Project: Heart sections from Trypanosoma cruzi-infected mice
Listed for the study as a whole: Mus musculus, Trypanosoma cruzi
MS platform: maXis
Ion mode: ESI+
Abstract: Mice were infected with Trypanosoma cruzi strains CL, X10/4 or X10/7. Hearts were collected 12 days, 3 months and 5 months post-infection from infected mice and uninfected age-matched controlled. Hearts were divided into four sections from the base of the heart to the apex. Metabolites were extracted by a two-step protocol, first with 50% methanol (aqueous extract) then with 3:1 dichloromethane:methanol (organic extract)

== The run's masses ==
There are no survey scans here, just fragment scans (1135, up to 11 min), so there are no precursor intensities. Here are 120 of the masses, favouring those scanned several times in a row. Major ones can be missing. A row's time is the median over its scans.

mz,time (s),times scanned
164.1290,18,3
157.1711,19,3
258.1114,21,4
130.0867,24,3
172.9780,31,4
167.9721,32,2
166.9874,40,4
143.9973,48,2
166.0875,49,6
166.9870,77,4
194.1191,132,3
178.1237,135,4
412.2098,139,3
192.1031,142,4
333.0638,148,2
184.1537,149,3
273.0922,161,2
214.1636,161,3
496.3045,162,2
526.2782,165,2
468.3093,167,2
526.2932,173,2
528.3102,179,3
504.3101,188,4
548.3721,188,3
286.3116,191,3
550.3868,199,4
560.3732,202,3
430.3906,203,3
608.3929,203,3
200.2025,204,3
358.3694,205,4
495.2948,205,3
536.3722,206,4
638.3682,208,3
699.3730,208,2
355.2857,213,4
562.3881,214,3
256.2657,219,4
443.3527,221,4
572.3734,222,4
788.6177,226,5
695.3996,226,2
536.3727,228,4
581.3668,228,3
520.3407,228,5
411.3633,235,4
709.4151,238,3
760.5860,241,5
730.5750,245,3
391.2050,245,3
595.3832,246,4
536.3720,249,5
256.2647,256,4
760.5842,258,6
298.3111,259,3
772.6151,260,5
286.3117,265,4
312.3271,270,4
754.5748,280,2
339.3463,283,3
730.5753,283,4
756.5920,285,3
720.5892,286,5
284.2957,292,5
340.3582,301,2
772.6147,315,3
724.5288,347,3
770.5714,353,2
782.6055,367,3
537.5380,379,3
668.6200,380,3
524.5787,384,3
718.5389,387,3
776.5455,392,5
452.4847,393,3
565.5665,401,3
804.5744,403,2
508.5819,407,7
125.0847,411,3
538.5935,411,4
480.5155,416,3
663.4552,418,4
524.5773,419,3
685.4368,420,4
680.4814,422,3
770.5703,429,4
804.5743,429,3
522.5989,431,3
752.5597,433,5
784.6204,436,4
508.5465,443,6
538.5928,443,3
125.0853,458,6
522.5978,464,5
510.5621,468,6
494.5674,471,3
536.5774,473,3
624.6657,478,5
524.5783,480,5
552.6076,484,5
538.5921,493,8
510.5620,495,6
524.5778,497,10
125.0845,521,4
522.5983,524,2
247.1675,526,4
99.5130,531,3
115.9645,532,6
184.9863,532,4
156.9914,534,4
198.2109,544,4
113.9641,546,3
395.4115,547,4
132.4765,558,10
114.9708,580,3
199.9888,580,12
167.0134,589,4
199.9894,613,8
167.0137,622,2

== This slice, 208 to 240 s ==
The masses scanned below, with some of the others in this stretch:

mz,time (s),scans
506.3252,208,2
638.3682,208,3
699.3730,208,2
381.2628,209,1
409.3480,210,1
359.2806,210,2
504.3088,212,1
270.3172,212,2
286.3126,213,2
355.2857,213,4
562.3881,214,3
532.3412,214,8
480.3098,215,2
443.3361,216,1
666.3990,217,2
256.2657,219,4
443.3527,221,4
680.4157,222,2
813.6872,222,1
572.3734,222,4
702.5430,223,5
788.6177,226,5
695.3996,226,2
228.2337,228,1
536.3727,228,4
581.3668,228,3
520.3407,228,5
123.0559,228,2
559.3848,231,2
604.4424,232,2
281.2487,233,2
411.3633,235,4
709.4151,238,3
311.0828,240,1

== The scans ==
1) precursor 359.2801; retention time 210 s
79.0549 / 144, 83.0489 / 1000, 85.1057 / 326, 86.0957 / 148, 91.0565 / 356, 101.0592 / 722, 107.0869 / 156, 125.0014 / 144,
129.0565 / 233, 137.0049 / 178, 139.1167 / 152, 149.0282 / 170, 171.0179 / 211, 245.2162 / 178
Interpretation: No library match. Formula: undetermined. By mass alone: 107.0869 C8H11+, 86.0957 C5H12N+, 79.0549 C6H7+.

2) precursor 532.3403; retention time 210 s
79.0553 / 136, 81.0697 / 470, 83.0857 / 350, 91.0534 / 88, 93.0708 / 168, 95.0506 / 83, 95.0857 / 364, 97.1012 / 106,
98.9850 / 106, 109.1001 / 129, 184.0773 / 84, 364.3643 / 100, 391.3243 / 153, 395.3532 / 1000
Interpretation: Tentative composition C25H52NNaO7P+. Another ion of the same compound would help confirm this.
Peaks: 79.0553 = C6H7+ | 81.0697 = C6H9+ | 83.0857 = C6H11+ | 93.0708 = C7H9+ | 95.0506 = C6H7O+ | 95.0857 = C7H11+ | 97.1012 = C7H13+ | 395.3532 = C23H48NaO3+

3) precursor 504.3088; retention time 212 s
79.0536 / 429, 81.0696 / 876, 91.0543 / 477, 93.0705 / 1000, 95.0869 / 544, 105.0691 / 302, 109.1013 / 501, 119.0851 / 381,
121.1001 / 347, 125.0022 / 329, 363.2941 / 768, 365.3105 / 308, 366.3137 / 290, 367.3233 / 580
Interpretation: Tentative composition C25H47NO7P+. This scan alone may not settle the call.
Peaks: 79.0536 = C6H7+ | 81.0696 = C6H9+ | 91.0543 = C7H7+ | 93.0705 = C7H9+ | 95.0869 = C7H11+ | 105.0691 = C8H9+ | 109.1013 = C8H13+ | 119.0851 = C9H11+ | 121.1001 = C9H13+ | 363.2941 = C23H39O3+ | 367.3233 = C23H43O3+

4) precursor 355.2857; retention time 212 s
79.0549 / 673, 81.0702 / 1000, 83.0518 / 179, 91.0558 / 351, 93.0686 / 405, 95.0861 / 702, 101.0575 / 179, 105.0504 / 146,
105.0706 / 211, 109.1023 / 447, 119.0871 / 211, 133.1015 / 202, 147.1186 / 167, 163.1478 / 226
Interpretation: Tentative composition C21H39O4+.
Peaks: 79.0549 = C6H7+ | 81.0702 = C6H9+ | 91.0558 = C7H7+ | 93.0686 = C7H9+ | 95.0861 = C7H11+ | 105.0706 = C8H9+ | 109.1023 = C8H13+ | 119.0871 = C9H11+ | 133.1015 = C10H13+ | 147.1186 = C11H15+ | 163.1478 = C12H19+

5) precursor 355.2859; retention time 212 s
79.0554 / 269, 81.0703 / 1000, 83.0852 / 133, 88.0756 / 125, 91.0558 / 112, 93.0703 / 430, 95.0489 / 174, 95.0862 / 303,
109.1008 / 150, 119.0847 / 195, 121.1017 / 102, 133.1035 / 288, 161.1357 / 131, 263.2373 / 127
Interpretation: Tentative composition C21H39O4+.
Peaks: 79.0554 = C6H7+ | 81.0703 = C6H9+ | 83.0852 = C6H11+ | 91.0558 = C7H7+ | 93.0703 = C7H9+ | 95.0489 = C6H7O+ | 95.0862 = C7H11+ | 109.1008 = C8H13+ | 119.0847 = C9H11+ | 121.1017 = C9H13+ | 263.2373 = C18H31O+ (loss of C3H8O3)

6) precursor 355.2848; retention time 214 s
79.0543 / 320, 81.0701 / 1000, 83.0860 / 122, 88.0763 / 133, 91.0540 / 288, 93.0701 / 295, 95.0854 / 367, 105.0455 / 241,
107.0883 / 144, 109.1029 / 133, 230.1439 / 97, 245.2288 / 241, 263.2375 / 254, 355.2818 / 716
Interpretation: Ion C21H39O4+, likely [M+H]+ of C21H38O4; structure open.
Peaks: 79.0543 = C6H7+ | 81.0701 = C6H9+ | 83.0860 = C6H11+ | 91.0540 = C7H7+ | 93.0701 = C7H9+ | 95.0854 = C7H11+ | 109.1029 = C8H13+ | 245.2288 = C18H29+ | 263.2375 = C18H31O+ (loss of C3H8O3) | 355.2818 = C21H39O4+ (precursor)

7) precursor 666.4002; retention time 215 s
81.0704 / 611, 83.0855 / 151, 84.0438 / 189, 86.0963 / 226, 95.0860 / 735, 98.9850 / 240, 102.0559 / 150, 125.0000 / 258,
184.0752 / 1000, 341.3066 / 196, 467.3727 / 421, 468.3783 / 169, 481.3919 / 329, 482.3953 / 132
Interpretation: A weak lead: PS 26:1;O, C32H60NO11P, [M+H]+.
Peaks: 81.0704 = C6H9+ | 83.0855 = C6H11+ | 84.0438 = C4H6NO+ | 86.0963 = C5H12N+ | 95.0860 = C7H11+ | 98.9850 = H4O4P+ | 102.0559 = C4H8NO2+ | 341.3066 = C21H41O3+ | 467.3727 = C28H51O5+ | 481.3919 = C29H53O5+

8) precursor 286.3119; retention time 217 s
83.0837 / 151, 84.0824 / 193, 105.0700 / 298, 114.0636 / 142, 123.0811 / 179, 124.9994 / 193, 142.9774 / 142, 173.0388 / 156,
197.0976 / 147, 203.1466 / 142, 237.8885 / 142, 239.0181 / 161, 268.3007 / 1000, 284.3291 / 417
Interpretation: Tentative composition C18H40NO+. This scan alone may not settle the call.

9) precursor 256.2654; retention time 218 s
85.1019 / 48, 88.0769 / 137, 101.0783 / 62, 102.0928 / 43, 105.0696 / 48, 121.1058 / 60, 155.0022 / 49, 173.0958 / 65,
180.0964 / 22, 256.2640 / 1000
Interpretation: Tentative composition C16H34NO+. Possibly formed in the source.

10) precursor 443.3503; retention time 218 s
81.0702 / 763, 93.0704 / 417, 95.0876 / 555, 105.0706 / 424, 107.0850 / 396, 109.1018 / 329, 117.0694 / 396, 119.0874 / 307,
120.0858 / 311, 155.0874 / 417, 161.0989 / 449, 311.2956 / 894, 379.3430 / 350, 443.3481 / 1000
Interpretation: Tentative composition C29H47O3+.
Peaks: 81.0702 = C6H9+ | 93.0704 = C7H9+ | 105.0706 = C8H9+ | 107.0850 = C8H11+ | 109.1018 = C8H13+ | 117.0694 = C9H9+ | 119.0874 = C9H11+ | 155.0874 = C12H11+ | 311.2956 = C20H39O2+ | 443.3481 = C29H47O3+ (precursor)

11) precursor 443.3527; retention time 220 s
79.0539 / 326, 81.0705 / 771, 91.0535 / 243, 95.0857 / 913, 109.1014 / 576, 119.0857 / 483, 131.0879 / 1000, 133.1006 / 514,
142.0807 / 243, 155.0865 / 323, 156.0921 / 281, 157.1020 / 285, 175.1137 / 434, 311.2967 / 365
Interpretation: Tentative composition C29H47O3+.
Peaks: 79.0539 = C6H7+ | 81.0705 = C6H9+ | 91.0535 = C7H7+ | 95.0857 = C7H11+ | 109.1014 = C8H13+ | 119.0857 = C9H11+ | 133.1006 = C10H13+ | 155.0865 = C12H11+ | 157.1020 = C12H13+ | 175.1137 = C12H15O+ | 311.2967 = C20H39O2+

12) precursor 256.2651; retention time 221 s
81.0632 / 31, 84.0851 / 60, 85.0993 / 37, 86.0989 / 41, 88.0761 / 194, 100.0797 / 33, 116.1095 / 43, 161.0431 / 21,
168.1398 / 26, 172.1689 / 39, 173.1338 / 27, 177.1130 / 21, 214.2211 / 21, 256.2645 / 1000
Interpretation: Ion C16H34NO+, likely [M+H]+ of C16H33NO; structure open.

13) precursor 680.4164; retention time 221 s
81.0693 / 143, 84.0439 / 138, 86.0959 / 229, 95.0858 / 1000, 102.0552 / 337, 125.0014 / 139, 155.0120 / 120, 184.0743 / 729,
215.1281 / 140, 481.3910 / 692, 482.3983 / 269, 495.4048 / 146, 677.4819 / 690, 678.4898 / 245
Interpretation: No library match. Ranked ion formulas (unconfirmed): C40H58NO8+ 0.50; C33H63NO11P+ 0.36. By mass alone: 102.0552 C4H8NO2+, 86.0959 C5H12N+.

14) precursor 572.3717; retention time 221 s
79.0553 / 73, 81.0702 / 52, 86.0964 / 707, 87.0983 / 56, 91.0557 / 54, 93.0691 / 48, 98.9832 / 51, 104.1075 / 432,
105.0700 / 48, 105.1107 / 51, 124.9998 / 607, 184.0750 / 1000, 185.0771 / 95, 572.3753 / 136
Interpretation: lysophosphatidylcholine; LPC 22:4; C30H54NO7P; [M+H]+. The chain is known only by its carbons and double bonds.
Peaks: 79.0553 = C6H7+ | 81.0702 = C6H9+ | 86.0964 = C5H12N+ | 91.0557 = C7H7+ | 93.0691 = C7H9+ | 98.9832 = H4O4P+ | 104.1075 = C5H14NO+ | 105.0700 = C8H9+ | 572.3753 = C30H55NO7P+ (precursor)

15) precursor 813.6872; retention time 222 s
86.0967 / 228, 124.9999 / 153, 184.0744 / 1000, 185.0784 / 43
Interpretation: [M+H]+ of SM 42:2;O2, C47H93N2O6P (rule-based lipid annotation). Sum composition; the individual chains are not resolved.
Peaks: 86.0967 = C5H12N+

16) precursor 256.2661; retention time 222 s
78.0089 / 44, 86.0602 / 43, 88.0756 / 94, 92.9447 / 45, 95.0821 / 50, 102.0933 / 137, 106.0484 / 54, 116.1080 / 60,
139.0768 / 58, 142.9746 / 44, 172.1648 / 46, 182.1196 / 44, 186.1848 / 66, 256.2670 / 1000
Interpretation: Tentative composition C16H34NO+. This scan alone may not settle the call.

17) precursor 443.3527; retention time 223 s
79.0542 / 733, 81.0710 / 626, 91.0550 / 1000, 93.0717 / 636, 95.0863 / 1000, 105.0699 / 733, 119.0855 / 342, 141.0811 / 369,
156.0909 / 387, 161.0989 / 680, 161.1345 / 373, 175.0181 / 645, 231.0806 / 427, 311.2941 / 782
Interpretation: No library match. Formula: undetermined. By mass alone: 95.0863 C7H11+, 93.0717 C7H9+, 81.0710 C6H9+.

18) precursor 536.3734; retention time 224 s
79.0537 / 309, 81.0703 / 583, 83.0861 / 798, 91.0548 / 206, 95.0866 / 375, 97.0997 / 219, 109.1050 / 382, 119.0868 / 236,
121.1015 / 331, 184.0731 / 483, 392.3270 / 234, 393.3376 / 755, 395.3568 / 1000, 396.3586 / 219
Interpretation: Composition C27H55NO7P+; not identified further. Likely class: Glycerophospholipids. This scan alone may not settle the call.
Peaks: 79.0537 = C6H7+ | 81.0703 = C6H9+ | 83.0861 = C6H11+ | 91.0548 = C7H7+ | 95.0866 = C7H11+ | 97.0997 = C7H13+ | 119.0868 = C9H11+ | 121.1015 = C9H13+ | 392.3270 = C21H47NO3P+ | 393.3376 = C25H45O3+ | 395.3568 = C25H47O3+

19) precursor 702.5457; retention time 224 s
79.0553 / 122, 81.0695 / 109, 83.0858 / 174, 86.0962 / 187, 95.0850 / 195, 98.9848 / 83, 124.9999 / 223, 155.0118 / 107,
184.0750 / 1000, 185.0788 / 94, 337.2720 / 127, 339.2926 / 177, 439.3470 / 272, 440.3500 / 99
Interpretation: Tentative composition C39H77NO7P+. Likely class: Glycerophospholipids.
Peaks: 79.0553 = C6H7+ | 81.0695 = C6H9+ | 83.0858 = C6H11+ | 86.0962 = C5H12N+ | 95.0850 = C7H11+ | 98.9848 = H4O4P+ | 337.2720 = C21H37O3+

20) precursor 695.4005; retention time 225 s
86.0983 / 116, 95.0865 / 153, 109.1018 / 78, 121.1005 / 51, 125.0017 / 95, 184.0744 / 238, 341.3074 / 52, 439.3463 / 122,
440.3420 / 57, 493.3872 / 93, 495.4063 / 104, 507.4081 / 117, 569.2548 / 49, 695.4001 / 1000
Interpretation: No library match. Formula: undetermined. By mass alone: 95.0865 C7H11+, 86.0983 C5H12N+.

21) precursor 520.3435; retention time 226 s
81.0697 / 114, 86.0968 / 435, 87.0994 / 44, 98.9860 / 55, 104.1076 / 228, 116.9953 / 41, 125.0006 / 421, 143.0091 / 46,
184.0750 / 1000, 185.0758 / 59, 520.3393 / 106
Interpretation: Ion C26H51NO7P+, likely [M+H]+ of C26H50NO7P; structure open.
Peaks: 81.0697 = C6H9+ | 86.0968 = C5H12N+ | 98.9860 = H4O4P+ | 104.1076 = C5H14NO+ | 143.0091 = C2H8O5P+ | 520.3393 = C26H51NO7P+ (precursor)

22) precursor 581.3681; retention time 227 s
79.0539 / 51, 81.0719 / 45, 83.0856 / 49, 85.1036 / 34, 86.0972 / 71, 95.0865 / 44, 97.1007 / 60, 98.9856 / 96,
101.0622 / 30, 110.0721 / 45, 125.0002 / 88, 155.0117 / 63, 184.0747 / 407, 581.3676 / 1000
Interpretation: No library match. Formula: undetermined. By mass alone: 97.1007 C7H13+, 95.0865 C7H11+, 86.0972 C5H12N+, 83.0856 C6H11+, 81.0719 C6H9+.

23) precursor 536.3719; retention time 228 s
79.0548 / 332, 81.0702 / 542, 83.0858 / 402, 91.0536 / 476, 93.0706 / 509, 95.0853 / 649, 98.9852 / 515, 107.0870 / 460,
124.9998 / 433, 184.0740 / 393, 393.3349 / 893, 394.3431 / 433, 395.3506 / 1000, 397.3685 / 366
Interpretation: Tentative composition C27H55NO7P+.
Peaks: 79.0548 = C6H7+ | 81.0702 = C6H9+ | 83.0858 = C6H11+ | 91.0536 = C7H7+ | 93.0706 = C7H9+ | 95.0853 = C7H11+ | 98.9852 = H4O4P+ | 107.0870 = C8H11+ | 393.3349 = C25H45O3+ | 394.3431 = C21H49NO3P+ | 395.3506 = C25H47O3+ | 397.3685 = C25H49O3+

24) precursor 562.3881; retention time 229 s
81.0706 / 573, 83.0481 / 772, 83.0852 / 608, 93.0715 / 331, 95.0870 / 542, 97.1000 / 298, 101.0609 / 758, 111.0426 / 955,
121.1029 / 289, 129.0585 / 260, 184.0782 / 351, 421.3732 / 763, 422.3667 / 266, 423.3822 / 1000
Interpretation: Tentative composition C29H57NO7P+.
Peaks: 81.0706 = C6H9+ | 83.0481 = C5H7O+ | 83.0852 = C6H11+ | 93.0715 = C7H9+ | 95.0870 = C7H11+ | 97.1000 = C7H13+ | 101.0609 = C5H9O2+ | 111.0426 = C6H7O2+ | 121.1029 = C9H13+ | 421.3732 = C27H49O3+ | 422.3667 = C26H48NO3+ | 423.3822 = C27H51O3+

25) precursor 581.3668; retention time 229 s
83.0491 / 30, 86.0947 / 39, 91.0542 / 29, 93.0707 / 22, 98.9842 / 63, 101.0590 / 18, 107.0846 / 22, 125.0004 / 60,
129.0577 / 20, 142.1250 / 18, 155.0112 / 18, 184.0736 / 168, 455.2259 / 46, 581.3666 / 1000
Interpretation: A weak lead: PC 20:1;O, C28H54NO9P, [M+H]+. What was isolated is the M+1 isotope of that ion.

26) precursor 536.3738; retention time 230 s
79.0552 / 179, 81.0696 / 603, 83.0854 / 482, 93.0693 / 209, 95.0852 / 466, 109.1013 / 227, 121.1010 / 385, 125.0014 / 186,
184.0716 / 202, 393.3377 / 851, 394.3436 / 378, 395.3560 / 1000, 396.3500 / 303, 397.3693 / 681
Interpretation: Tentative composition C27H55NO7P+. Likely class: Glycerophospholipids.
Peaks: 79.0552 = C6H7+ | 81.0696 = C6H9+ | 83.0854 = C6H11+ | 93.0693 = C7H9+ | 95.0852 = C7H11+ | 109.1013 = C8H13+ | 121.1010 = C9H13+ | 393.3377 = C25H45O3+ | 395.3560 = C25H47O3+ | 396.3500 = C24H46NO3+ | 397.3693 = C25H49O3+

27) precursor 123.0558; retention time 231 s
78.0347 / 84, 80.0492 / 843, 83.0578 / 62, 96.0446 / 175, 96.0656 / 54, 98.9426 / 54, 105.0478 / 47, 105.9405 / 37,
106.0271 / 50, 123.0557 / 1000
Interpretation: Composition C6H7N2O+; not identified further. Likely class: Pyridines and derivatives.
Peaks: 78.0347 = C5H4N+ (loss of CH3NO) | 80.0492 = C5H6N+ (loss of HNCO) | 96.0446 = C5H6NO+ (loss of HCN) | 106.0271 = C6H4NO+ (loss of NH3) | 123.0557 = C6H7N2O+ (precursor)

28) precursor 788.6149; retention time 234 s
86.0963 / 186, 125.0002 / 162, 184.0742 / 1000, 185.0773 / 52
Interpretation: PC 36:1, C44H86NO8P, [M+H]+; phosphatidylcholine by its class-specific fragments. Sum composition; the individual chains are not resolved.
Peaks: 86.0963 = C5H12N+

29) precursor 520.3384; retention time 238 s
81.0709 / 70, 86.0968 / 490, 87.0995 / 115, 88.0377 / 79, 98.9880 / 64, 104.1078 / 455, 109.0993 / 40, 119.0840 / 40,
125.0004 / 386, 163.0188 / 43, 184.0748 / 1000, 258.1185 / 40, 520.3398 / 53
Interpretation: Lipid: LPC 18:2 (C26H50NO7P, [M+H]+). Double-bond position and branching are not determined.
Peaks: 81.0709 = C6H9+ | 86.0968 = C5H12N+ | 88.0377 = C3H6NO2+ | 104.1078 = C5H14NO+ | 119.0840 = C9H11+ | 520.3398 = C26H51NO7P+ (precursor)

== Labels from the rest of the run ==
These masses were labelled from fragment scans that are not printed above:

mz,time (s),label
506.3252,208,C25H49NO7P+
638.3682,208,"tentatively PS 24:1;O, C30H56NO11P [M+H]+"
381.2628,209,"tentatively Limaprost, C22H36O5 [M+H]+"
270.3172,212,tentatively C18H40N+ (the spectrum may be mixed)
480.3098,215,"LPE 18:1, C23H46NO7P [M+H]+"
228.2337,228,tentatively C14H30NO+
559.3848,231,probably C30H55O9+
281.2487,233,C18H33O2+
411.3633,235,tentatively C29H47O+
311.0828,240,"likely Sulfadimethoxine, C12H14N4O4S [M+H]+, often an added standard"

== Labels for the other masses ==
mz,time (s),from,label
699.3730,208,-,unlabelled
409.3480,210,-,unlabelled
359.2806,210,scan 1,unlabelled
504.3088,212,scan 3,tentatively C25H47NO7P+
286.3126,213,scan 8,tentatively C18H40NO+
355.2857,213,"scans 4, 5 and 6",probably C21H38O4 [M+H]+
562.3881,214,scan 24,tentatively C29H57NO7P+
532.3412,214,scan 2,tentatively C25H52NNaO7P+
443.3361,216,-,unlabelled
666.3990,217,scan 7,"tentatively PS 26:1;O, C32H60NO11P [M+H]+"
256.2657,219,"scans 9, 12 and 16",probably C16H33NO [M+H]+
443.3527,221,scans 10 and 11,tentatively C29H47O3+
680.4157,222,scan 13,unlabelled
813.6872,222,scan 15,"SM 42:2;O2, C47H93N2O6P [M+H]+"
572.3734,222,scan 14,"LPC 22:4, C30H54NO7P [M+H]+"
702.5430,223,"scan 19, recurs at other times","tentatively C39H77NO7P+ (perhaps background, or a peak's tail)"
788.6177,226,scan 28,"PC 36:1, C44H86NO8P [M+H]+"
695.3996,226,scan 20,unlabelled
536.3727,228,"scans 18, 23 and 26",probably C27H55NO7P+
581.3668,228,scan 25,perhaps an isotope peak of C28H55NO9P+
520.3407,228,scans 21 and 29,"LPC 18:2, C26H50NO7P [M+H]+"
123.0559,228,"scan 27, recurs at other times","C6H7N2O+ (perhaps background, or a peak's tail)"
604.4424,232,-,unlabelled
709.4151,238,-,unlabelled